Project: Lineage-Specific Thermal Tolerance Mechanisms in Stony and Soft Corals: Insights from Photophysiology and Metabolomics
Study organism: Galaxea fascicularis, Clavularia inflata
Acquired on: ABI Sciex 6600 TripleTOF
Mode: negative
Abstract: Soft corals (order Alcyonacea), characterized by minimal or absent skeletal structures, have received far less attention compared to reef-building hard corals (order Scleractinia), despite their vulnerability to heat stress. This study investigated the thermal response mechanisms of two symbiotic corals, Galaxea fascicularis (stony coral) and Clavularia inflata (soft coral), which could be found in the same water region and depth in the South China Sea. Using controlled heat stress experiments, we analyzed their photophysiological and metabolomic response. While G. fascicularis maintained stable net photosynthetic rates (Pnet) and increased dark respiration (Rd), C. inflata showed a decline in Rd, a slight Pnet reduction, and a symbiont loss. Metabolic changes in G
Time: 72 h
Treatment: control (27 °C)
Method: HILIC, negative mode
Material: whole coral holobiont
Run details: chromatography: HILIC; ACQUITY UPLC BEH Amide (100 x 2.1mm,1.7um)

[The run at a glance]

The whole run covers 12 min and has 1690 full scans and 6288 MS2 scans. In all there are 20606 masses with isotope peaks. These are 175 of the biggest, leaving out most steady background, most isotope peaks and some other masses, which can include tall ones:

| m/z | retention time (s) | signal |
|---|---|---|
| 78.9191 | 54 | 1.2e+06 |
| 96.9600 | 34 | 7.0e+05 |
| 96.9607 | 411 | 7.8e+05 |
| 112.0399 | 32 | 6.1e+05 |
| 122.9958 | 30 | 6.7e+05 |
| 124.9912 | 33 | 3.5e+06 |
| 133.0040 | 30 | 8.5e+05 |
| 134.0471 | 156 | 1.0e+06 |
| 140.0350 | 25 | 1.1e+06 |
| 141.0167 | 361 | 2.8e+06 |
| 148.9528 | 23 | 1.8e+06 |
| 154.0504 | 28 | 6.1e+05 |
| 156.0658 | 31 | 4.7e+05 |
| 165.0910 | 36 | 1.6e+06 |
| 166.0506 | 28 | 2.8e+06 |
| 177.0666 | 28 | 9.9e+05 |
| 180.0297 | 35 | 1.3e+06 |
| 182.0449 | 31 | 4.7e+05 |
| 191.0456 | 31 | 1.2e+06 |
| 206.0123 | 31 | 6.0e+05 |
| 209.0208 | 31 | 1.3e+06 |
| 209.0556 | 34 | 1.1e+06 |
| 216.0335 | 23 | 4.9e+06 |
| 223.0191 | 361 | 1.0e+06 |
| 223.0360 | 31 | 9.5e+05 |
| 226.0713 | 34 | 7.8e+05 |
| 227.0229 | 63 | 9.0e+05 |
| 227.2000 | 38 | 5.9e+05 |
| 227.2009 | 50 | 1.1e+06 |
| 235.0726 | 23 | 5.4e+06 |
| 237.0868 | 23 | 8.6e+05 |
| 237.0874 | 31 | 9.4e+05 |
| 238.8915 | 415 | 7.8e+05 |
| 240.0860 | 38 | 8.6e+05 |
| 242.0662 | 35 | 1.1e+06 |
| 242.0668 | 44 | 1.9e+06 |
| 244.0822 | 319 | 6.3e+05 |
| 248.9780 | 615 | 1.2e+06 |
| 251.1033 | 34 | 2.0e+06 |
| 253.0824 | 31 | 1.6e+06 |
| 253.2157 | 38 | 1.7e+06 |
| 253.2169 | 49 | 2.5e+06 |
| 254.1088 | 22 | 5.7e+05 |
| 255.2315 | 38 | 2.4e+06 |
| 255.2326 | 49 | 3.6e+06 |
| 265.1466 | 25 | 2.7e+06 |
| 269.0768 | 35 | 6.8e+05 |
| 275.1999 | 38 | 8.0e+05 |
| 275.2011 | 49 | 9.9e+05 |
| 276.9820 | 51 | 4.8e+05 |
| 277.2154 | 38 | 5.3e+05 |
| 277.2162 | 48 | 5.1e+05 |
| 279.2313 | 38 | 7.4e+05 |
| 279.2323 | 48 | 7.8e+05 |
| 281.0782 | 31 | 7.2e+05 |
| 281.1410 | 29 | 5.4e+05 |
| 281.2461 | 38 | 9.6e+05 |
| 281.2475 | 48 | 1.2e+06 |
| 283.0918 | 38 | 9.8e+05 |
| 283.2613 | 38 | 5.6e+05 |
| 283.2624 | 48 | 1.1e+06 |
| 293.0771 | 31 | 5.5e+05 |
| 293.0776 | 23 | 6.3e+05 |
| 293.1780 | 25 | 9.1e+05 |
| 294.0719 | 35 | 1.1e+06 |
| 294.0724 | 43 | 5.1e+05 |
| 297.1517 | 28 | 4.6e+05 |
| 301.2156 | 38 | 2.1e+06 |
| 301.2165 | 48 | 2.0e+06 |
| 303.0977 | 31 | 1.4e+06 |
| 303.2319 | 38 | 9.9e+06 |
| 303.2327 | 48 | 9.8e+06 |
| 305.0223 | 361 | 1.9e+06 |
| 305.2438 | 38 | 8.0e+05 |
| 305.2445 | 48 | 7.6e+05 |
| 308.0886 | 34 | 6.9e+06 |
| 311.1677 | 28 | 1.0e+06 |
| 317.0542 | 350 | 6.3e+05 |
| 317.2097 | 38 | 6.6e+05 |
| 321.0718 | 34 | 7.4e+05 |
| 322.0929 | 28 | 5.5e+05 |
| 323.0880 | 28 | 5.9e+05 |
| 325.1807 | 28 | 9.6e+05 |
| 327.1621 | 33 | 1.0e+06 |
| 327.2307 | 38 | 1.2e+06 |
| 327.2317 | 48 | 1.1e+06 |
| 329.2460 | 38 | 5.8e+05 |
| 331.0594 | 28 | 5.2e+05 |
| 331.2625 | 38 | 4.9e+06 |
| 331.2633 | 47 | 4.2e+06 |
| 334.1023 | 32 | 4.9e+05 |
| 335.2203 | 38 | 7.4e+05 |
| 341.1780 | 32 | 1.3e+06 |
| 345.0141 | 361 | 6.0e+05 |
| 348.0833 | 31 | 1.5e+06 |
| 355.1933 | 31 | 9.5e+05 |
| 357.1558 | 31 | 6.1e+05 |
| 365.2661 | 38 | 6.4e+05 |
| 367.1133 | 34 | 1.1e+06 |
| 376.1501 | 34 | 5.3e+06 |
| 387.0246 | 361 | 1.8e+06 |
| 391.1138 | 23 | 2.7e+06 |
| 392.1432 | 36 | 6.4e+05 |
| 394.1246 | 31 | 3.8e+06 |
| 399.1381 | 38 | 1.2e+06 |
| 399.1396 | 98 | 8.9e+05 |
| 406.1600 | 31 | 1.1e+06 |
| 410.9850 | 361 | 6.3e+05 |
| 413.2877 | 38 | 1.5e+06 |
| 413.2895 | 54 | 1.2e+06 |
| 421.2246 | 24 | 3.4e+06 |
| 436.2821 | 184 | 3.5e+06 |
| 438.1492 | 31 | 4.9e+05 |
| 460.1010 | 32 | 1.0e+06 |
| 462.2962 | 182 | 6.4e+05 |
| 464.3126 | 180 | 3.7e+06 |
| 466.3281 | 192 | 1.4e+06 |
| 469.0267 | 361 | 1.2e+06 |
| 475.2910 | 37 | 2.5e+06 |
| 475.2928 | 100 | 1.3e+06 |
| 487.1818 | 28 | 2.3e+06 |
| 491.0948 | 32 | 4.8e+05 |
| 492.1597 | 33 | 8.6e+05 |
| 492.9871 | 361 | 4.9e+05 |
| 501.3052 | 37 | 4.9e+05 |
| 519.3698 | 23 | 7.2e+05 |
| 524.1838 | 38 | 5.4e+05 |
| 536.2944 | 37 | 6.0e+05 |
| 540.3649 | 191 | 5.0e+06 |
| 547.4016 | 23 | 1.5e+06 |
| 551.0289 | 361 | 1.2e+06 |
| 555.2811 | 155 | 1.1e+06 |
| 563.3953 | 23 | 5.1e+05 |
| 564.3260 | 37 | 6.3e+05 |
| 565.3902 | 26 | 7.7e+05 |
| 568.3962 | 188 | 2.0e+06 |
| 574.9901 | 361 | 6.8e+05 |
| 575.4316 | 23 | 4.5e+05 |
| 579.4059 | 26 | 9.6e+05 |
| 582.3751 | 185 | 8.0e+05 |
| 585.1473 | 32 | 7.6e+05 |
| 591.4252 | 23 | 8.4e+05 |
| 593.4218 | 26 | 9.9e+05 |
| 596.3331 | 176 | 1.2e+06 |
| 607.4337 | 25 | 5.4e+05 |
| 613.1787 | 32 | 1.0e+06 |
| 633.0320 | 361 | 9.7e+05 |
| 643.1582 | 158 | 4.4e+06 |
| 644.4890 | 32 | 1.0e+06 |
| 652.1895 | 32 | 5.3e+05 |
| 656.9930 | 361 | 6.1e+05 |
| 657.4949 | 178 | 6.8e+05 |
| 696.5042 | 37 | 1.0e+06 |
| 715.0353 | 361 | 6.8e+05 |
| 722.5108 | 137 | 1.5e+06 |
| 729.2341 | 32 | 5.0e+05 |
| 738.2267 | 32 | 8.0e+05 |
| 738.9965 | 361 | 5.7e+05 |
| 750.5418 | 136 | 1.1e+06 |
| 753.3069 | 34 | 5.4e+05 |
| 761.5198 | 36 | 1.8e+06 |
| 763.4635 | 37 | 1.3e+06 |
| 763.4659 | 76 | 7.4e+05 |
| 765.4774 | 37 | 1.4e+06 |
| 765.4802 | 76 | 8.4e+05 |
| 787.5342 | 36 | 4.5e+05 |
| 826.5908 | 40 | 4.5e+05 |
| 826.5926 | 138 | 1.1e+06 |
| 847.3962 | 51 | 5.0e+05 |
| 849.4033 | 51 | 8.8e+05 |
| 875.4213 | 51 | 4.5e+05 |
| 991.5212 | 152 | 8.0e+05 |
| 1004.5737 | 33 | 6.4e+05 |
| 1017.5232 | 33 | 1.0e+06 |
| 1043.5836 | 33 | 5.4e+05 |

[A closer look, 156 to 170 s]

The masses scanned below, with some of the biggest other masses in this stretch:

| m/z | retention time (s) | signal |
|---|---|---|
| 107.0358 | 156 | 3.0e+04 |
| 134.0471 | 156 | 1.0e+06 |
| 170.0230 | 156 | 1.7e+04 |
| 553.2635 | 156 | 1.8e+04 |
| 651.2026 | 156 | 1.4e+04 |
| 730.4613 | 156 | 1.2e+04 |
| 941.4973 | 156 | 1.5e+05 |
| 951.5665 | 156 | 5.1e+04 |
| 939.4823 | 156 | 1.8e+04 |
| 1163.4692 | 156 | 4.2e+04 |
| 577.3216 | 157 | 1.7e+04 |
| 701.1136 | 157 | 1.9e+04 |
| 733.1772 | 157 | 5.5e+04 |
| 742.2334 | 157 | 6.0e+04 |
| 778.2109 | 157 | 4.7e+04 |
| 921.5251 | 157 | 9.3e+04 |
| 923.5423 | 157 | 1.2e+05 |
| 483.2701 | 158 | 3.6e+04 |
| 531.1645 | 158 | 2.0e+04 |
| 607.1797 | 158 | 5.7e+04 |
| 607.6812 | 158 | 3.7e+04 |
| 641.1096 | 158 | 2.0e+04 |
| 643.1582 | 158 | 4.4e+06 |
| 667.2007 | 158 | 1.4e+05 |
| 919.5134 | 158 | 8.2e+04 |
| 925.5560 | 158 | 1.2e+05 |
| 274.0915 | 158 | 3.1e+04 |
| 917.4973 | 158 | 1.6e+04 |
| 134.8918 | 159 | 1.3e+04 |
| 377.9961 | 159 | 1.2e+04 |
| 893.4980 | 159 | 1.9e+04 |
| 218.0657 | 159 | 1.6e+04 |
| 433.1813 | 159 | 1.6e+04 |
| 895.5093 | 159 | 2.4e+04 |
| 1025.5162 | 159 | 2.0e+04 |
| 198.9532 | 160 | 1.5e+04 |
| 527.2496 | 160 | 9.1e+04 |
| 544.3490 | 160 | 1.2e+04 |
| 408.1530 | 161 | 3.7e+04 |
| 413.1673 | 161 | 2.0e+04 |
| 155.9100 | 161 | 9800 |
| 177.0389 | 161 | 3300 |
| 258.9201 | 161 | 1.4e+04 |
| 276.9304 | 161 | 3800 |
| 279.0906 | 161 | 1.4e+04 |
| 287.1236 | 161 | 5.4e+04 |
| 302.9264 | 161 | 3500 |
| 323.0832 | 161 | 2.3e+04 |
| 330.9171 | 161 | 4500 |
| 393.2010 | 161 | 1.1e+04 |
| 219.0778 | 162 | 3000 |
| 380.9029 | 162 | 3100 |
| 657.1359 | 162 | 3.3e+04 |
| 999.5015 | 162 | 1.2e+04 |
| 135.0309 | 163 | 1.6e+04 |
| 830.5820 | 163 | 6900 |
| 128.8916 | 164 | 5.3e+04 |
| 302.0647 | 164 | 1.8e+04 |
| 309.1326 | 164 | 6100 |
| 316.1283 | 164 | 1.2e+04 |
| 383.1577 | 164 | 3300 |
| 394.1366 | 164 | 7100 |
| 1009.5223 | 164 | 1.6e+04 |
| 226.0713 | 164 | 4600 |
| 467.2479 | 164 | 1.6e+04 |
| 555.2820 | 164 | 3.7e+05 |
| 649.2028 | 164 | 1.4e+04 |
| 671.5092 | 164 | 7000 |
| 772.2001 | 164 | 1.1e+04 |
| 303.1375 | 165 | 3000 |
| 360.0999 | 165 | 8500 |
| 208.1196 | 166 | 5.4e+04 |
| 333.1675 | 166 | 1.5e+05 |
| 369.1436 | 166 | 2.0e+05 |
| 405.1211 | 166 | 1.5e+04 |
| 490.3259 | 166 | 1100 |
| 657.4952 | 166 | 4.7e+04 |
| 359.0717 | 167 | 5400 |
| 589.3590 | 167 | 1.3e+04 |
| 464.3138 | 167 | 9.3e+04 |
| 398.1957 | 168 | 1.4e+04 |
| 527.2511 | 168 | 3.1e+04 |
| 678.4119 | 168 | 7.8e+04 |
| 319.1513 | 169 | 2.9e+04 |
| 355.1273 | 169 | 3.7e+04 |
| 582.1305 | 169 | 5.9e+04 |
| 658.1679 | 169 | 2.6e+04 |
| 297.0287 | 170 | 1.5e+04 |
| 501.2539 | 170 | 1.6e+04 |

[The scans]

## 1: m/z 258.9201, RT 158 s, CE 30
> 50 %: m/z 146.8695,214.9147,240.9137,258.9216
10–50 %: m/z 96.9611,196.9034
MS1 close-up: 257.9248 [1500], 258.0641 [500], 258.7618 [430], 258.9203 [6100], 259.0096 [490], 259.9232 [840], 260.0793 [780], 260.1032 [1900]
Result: Reads as inorganic or metal-containing ion. A better scan would help confirm this. Estimated probability 0.78.

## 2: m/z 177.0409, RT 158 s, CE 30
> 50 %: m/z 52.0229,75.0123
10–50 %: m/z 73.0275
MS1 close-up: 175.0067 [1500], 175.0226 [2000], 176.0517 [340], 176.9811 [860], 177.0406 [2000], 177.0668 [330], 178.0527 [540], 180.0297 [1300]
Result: Best ion formula, uncertain: C6H9O6-. This ion alone may not settle the call. Some main peaks are unassigned, so the spectrum may be mixed.

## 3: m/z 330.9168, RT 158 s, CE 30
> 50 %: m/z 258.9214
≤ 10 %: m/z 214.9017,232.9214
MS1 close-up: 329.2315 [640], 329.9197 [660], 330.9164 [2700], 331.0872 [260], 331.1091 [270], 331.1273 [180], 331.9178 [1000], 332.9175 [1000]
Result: Reads as metal adduct ion. Estimated probability 0.61.

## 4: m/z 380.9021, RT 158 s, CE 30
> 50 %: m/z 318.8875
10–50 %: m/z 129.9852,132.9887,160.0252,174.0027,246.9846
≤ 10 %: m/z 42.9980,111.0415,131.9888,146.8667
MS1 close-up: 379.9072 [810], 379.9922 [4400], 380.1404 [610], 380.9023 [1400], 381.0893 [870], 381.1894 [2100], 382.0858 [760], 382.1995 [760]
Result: Reads as inorganic or metal-containing ion. A better scan would help confirm this. Estimated probability 0.75. The spectrum may be mixed.

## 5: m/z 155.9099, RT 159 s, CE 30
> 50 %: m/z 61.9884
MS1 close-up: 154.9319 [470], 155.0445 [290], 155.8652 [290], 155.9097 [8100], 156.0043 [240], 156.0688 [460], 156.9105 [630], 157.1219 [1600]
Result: Reads as inorganic or metal-containing ion. A better scan would help confirm this. Estimated probability 0.78.

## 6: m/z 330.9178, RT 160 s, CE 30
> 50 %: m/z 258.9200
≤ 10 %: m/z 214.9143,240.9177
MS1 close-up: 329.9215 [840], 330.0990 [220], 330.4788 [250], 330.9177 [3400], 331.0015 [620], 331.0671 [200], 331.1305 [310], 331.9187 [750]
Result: Reads as metal adduct ion. Estimated probability 0.61.

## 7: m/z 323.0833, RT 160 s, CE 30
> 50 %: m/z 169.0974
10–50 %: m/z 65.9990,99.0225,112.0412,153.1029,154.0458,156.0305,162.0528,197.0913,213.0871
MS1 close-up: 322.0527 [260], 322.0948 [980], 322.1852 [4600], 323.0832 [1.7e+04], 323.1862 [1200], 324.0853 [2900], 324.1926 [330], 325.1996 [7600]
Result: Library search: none. Formula candidates: C9H15N4O9-, score 0.23. Small ions: 112.0412 C5H6NO2-.

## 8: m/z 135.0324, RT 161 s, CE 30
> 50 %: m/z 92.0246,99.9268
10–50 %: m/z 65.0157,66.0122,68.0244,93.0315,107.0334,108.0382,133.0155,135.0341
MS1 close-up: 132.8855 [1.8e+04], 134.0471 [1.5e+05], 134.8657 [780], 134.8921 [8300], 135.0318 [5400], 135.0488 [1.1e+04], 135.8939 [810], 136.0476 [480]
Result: Likely formula C5H4N4O ([M-H]-, ion C5H3N4O-). Estimated probability 0.93. Class: Imidazopyrimidines. A better scan would help confirm this. The spectrum may be mixed.
Candidates for C5H4N4O [M-H]-, with the chance of each: Hypoxanthine, Oc1ncnc2nc[nH]c12, p=0.23; Allopurinol, Oc1ncnc2n[nH]cc12, p=0.14; 2-Hydroxypurine, O=c1ncc2[nH]cnc2[nH]1, p=0.04; not listed, p=0.59
Peaks: 65.0157: C3HN2- (C2H2N2O lost); 92.0246: C4H2N3- (HNCO lost)

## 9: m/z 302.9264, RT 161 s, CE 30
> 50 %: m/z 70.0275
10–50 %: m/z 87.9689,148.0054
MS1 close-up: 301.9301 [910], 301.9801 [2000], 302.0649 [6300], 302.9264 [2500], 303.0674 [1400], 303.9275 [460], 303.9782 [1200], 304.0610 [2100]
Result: Reads as inorganic or metal-containing ion. A better scan would help confirm this. Estimated probability 0.78.

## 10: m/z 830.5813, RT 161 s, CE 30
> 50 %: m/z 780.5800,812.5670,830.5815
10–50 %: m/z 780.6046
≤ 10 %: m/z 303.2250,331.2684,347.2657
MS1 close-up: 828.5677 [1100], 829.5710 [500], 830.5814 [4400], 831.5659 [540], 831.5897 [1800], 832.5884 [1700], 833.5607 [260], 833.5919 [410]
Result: Best ion formula, uncertain: C45H83NO10P-. The selected precursor is its M+2 isotope peak.

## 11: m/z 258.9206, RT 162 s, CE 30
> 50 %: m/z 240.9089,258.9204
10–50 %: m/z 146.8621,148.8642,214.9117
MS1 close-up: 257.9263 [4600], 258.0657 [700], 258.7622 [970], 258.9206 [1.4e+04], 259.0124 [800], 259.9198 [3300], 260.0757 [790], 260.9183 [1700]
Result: Reads as inorganic or metal-containing ion. Estimated probability 0.80.

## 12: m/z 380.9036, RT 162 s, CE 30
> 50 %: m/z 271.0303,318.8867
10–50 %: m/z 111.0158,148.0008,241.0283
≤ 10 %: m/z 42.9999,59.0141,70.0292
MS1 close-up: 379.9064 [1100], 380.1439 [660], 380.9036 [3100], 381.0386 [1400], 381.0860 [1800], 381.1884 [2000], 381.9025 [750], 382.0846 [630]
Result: Reads as inorganic or metal-containing ion. A better scan would help confirm this. Estimated probability 0.78. The spectrum may be mixed.

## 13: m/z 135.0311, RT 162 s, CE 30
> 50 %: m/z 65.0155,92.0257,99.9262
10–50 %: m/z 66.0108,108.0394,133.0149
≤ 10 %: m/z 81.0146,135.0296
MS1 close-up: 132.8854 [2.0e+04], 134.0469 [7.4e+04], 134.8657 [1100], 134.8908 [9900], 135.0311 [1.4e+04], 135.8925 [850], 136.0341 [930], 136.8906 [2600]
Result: Likely formula C5H4N4O ([M-H]-, ion C5H3N4O-). Estimated probability 0.94. Class: Imidazopyrimidines.
Candidates for C5H4N4O [M-H]-, with the chance of each: Hypoxanthine, Oc1ncnc2nc[nH]c12, p=0.24; Allopurinol, Oc1ncnc2n[nH]cc12, p=0.16; 2-Hydroxypurine, O=c1ncc2[nH]cnc2[nH]1, p=0.05; not listed, p=0.55
Peaks: 65.0155: C3HN2- (C2H2N2O lost); 92.0257: C4H2N3- (HNCO lost); 135.0296: C5H3N4O- precursor

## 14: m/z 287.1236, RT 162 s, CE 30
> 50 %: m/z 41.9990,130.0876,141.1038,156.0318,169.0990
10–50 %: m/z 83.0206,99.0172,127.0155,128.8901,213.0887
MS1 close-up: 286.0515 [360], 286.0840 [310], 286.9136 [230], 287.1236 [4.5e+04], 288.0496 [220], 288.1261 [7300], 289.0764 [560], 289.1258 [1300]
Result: Best ion formula, uncertain: C12H19N2O6-. Estimated probability 0.86. Class: Carboxylic acids and derivatives.
Peaks: 41.9990: CNO-; 127.0155: C4H3N2O3-; 130.0876: C6H12NO2-; 141.1038: C7H13N2O-; 156.0318: C6H6NO4-; 169.0990: C8H13N2O2-; 213.0887: C9H13N2O4- (C3H6O2 lost)

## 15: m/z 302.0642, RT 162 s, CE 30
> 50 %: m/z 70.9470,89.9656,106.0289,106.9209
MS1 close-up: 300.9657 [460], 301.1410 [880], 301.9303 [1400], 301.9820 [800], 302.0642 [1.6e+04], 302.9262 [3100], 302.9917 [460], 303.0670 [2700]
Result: Ion formula C10H13ClN5O4-; adduct and structure open. This ion alone may not settle the call. Some main peaks are unassigned, so the spectrum may be mixed.

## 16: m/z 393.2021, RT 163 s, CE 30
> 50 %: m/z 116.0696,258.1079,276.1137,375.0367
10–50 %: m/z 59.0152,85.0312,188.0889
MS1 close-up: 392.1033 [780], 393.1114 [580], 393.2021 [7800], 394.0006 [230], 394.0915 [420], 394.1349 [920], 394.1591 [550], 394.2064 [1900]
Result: Likely formula C20H30N2O6 ([M-H]-, ion C20H29N2O6-). Estimated probability 0.88. Class: Carboxylic acids and derivatives. A better scan would help confirm this.
Peaks: 59.0152: C2H3O2-; 85.0312: C4H5O2-

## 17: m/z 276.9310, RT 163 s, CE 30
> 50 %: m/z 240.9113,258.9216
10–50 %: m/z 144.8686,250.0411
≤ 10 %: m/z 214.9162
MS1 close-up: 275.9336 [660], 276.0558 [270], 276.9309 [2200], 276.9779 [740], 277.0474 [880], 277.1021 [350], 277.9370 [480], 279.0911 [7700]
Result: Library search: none. No confident formula. Mass differences fit H2O to 258.9216, 2 H2O to 240.9113. The spectrum may be mixed.

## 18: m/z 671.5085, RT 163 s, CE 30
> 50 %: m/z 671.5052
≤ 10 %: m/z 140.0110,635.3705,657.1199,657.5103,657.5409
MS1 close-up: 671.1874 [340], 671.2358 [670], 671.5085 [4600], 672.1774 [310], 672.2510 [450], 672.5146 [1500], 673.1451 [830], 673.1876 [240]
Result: Best ion formula, uncertain: C37H72N2O6P-. A better scan would help confirm this.

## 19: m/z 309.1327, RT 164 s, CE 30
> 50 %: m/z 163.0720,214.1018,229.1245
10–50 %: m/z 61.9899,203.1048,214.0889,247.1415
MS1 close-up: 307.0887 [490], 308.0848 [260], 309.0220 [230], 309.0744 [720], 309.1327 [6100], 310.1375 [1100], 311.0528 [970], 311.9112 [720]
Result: Best ion formula, uncertain: C16H21O6-. Some main peaks are unassigned, so the spectrum may be mixed.

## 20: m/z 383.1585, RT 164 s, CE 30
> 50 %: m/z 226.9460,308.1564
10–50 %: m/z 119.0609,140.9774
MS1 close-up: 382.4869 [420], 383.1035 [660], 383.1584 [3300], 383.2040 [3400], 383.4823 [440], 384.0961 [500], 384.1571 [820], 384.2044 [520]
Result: Best ion formula, uncertain: C19H24N2NaO5-. This ion alone may not settle the call. Some main peaks are unassigned, so the spectrum may be mixed. The spectrum may be mixed.

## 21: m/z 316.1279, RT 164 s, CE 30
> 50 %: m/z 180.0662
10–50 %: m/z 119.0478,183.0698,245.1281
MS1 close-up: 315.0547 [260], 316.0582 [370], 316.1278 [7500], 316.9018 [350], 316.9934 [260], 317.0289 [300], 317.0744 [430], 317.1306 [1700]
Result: Likely O=C(CC1NC(=O)c2ccccc2NC1=O)NCC1CCCO1 (C16H19N3O4, [M-H]-). Estimated probability 0.71.
Candidates for C16H19N3O4 [M-H]-, with the chance of each: O=C(CC1NC(=O)c2ccccc2NC1=O)NCC1CCCO1, p=0.71; not listed, p=0.29
Peaks: 119.0478: C3H7N2O3-; 180.0662: C9H10NO3-; 245.1281: C14H17N2O2- (C2HNO2 lost)

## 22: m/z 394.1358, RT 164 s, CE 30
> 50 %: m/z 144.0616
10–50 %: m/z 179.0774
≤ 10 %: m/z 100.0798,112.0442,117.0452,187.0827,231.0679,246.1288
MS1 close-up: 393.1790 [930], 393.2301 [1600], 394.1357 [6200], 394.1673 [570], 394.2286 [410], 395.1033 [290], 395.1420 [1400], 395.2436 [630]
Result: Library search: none. Formula candidates: C19H19F3N3O3-, score 0.31.

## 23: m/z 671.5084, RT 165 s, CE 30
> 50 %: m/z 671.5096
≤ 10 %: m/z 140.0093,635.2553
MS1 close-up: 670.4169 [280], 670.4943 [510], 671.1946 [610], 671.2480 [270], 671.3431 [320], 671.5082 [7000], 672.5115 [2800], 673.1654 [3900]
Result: Best ion formula, uncertain: C37H72N2O6P-. A better scan would help confirm this.

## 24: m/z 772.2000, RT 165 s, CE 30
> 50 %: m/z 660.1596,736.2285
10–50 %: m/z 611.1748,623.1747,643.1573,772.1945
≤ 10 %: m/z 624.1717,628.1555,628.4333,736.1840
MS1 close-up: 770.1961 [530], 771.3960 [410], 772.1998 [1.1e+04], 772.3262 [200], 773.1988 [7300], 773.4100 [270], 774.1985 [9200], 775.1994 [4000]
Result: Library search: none. No confident formula. Mass differences fit HCl to 736.2285, C5H7NO3 to 643.1573.

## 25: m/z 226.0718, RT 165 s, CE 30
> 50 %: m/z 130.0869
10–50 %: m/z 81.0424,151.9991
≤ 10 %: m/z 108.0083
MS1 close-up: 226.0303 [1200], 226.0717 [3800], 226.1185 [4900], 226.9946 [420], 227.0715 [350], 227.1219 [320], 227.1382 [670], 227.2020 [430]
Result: Best ion formula, uncertain: C10H12NO5-. The spectrum may be mixed.

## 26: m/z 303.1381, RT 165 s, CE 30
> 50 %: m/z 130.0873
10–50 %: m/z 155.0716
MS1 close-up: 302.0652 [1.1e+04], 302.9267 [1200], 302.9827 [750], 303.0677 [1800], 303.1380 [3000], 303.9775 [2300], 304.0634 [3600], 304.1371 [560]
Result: Likely formula C13H24N2O4S ([M-H]-, ion C13H23N2O4S-). A better scan would help confirm this. Estimated probability 0.93. The spectrum may be mixed.
Candidates for C13H24N2O4S [M-H]-, with the chance of each: N-acetyl-methionyl-isoleucine, CCC(C)C(NC(=O)C(CCSC)NC(C)=O)C(=O)O, p=0.14; N-acetyl-methionyl-leucine, CSCCC(NC(C)=O)C(=O)NC(CC(C)C)C(=O)O, p=0.10; not listed, p=0.76
Peaks: 130.0873: C6H12NO2-; 155.0716: C8H11O3-

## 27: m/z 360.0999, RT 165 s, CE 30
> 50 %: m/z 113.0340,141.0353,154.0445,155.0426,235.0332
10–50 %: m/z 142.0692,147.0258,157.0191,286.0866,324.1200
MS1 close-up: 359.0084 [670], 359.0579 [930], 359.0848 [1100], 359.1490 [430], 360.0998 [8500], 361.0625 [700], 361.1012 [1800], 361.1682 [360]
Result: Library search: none. Formula candidates: C17H18N3O4S-, score 0.51. Top candidate: [M-H]- of C17H19N3O4S. Assuming C17H18N3O4S-: peaks explained: 154.0445 C6H8N3S-, 147.0258 C9H7S-, 142.0692 C7H12NS-, 113.0340 C4H5N2O2-.

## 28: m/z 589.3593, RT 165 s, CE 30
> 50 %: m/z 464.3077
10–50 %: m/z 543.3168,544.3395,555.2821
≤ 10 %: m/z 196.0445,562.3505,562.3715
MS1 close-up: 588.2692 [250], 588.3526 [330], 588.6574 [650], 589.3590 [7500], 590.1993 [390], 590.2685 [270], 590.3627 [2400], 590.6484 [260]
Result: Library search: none. No confident formula. Mass differences fit CH3NO to 544.3395, C2H6O to 543.3168.

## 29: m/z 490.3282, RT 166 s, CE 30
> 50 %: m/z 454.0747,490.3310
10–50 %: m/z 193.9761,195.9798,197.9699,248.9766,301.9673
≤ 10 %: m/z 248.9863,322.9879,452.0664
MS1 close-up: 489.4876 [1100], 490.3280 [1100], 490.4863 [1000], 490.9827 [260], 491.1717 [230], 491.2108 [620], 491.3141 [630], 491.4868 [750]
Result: Ion formula C25H49NO6P-; adduct and structure open. A better scan would help confirm this. The spectrum may be mixed.

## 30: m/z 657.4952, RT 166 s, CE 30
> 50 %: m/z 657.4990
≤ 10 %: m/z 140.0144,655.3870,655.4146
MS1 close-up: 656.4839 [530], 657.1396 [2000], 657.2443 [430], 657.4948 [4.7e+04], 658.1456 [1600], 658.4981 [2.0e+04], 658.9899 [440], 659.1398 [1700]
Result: Best ion formula, uncertain: C36H70N2O6P-.

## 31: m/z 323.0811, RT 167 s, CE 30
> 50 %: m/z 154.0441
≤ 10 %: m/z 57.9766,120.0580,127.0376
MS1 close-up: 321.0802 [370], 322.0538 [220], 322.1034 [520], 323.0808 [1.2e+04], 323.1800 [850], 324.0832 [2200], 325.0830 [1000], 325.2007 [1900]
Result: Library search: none. Formula candidates: C13H15N4O4S-, score 0.71. Top candidate: [M-H]- of C13H16N4O4S. Assuming C13H15N4O4S-: fragment formulas: 154.0441 C6H8N3S-, 57.9766 CNS-.

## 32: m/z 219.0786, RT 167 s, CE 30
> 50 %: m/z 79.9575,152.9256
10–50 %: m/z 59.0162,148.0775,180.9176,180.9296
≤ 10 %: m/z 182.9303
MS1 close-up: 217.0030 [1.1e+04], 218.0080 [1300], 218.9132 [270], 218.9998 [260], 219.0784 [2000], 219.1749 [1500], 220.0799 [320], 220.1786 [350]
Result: Best ion formula, uncertain: C9H13O6-. The selected precursor is its M+2 isotope peak. The spectrum may be mixed.

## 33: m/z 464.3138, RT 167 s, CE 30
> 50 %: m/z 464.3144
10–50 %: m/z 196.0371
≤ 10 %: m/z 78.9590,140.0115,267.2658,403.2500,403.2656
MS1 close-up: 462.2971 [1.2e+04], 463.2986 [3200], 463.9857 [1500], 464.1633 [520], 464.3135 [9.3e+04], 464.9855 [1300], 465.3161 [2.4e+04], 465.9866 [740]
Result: Ion formula C23H47NO6P-; adduct and structure open. Estimated probability 1.00. Class: Glycerophospholipids.
Peaks: 78.9590: O3P-; 140.0115: C2H7NO4P-; 196.0371: C5H11NO5P-; 267.2658: C18H35O-; 403.2656: C21H40O5P- (C2H7NO lost); 464.3144: C23H47NO6P- precursor

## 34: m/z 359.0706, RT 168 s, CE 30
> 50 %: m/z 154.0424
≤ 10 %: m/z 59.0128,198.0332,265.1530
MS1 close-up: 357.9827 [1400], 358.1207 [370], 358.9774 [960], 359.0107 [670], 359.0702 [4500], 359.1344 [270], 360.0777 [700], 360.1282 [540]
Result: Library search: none. Formula candidates: C17H15N2O5S-, score 0.65. Top candidate: [M-H]- of C17H16N2O5S.

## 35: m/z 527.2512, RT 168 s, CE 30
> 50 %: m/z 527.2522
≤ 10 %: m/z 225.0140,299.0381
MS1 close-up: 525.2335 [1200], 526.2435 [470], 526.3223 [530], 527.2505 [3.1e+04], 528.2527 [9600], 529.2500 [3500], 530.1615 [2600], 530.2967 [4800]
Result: Best ion formula, uncertain: C23H43O11S-. A better scan would help confirm this.

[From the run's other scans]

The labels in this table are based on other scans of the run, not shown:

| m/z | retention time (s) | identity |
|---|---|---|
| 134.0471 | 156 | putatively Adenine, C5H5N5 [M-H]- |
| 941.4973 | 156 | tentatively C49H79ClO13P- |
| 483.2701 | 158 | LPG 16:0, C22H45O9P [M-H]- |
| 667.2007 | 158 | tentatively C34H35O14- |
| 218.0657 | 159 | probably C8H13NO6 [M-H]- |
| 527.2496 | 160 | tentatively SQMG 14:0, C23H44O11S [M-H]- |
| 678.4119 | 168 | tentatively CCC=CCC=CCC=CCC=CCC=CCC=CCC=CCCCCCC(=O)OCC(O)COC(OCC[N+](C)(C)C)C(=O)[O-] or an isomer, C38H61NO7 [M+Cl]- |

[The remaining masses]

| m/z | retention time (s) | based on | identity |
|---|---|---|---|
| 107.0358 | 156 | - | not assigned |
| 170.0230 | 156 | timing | probably [M+Cl]- of the molecule that gives 134.0471 (putatively Adenine) |
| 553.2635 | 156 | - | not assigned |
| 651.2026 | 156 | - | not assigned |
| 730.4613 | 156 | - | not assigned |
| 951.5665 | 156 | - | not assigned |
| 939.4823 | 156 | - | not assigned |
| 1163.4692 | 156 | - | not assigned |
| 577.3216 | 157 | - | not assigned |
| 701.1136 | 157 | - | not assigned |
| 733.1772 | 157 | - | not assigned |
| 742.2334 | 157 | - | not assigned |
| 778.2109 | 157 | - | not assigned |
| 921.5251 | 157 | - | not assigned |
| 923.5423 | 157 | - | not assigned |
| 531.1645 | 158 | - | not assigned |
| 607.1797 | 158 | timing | probably [M-H]- of the molecule that gives 667.2007 (tentatively C32H32O12) |
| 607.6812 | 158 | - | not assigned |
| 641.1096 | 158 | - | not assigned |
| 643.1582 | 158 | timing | probably [M+Cl]- of the molecule that gives 667.2007 (tentatively C32H32O12) |
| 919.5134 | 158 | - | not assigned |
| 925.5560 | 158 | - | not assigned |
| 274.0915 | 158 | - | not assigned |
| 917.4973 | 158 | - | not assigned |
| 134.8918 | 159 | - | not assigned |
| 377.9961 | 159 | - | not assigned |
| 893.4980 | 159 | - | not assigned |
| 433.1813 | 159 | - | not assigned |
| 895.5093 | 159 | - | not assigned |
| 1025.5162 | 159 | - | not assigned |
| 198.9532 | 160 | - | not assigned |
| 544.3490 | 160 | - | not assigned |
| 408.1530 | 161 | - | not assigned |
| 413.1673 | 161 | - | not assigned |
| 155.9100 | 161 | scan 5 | probably an inorganic or metal-containing ion |
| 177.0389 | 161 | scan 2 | tentatively C6H9O6- (the spectrum may be mixed) |
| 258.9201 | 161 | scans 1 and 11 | probably an inorganic or metal-containing ion |
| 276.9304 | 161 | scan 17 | not assigned |
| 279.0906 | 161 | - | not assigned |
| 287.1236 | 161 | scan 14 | tentatively C12H19N2O6- |
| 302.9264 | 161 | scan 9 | probably an inorganic or metal-containing ion |
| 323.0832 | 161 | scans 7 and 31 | not assigned |
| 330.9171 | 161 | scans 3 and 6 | probably a metal adduct ion |
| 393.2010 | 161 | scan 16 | probably C20H30N2O6 [M-H]- |
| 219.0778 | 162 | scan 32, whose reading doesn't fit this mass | not assigned |
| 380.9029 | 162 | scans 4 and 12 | probably an inorganic or metal-containing ion |
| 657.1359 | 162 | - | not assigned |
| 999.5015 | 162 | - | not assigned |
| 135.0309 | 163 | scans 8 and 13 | probably C5H4N4O [M-H]- (the spectrum may be mixed) |
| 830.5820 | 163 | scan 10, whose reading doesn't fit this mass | not assigned |
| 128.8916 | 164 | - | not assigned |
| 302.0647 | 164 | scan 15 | probably C10H13ClN5O4- (the spectrum may be mixed) |
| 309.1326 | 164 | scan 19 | tentatively C16H21O6- (the spectrum may be mixed) |
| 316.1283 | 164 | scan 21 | likely O=C(CC1NC(=O)c2ccccc2NC1=O)NCC1CCCO1, C16H19N3O4 [M-H]- |
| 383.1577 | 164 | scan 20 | tentatively C19H24N2NaO5- (the spectrum may be mixed) |
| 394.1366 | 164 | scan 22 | not assigned |
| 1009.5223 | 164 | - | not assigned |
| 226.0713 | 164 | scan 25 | tentatively C10H12NO5- (the spectrum may be mixed) |
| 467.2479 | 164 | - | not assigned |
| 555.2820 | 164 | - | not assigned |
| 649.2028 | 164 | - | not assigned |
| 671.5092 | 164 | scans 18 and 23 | tentatively C37H72N2O6P- |
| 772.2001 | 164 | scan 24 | not assigned |
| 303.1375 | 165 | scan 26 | probably C13H24N2O4S [M-H]- (the spectrum may be mixed) |
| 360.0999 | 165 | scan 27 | not assigned |
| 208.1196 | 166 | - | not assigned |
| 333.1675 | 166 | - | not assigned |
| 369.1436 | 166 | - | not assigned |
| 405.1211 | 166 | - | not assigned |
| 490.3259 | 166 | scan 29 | probably C25H49NO6P- (the spectrum may be mixed) |
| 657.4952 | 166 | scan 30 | tentatively C36H70N2O6P- |
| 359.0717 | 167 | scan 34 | not assigned |
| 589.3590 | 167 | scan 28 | not assigned |
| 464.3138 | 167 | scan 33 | C23H47NO6P- |
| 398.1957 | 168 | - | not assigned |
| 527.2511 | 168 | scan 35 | tentatively C23H43O11S- |
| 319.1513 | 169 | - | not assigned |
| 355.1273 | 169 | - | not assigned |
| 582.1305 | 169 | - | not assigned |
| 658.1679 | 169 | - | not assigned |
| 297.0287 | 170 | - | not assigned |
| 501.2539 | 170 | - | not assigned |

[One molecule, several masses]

- At 156 s, 2 masses probably come from one molecule, putatively Adenine (C5H5N5): 134.0471 [M-H]- and 170.0230 [M+Cl]-.
- At 158 s, 3 masses probably come from one molecule, C32H32O12: 667.2007 [M+CH3COO]-, 607.1797 [M-H]- and 643.1582 [M+Cl]-.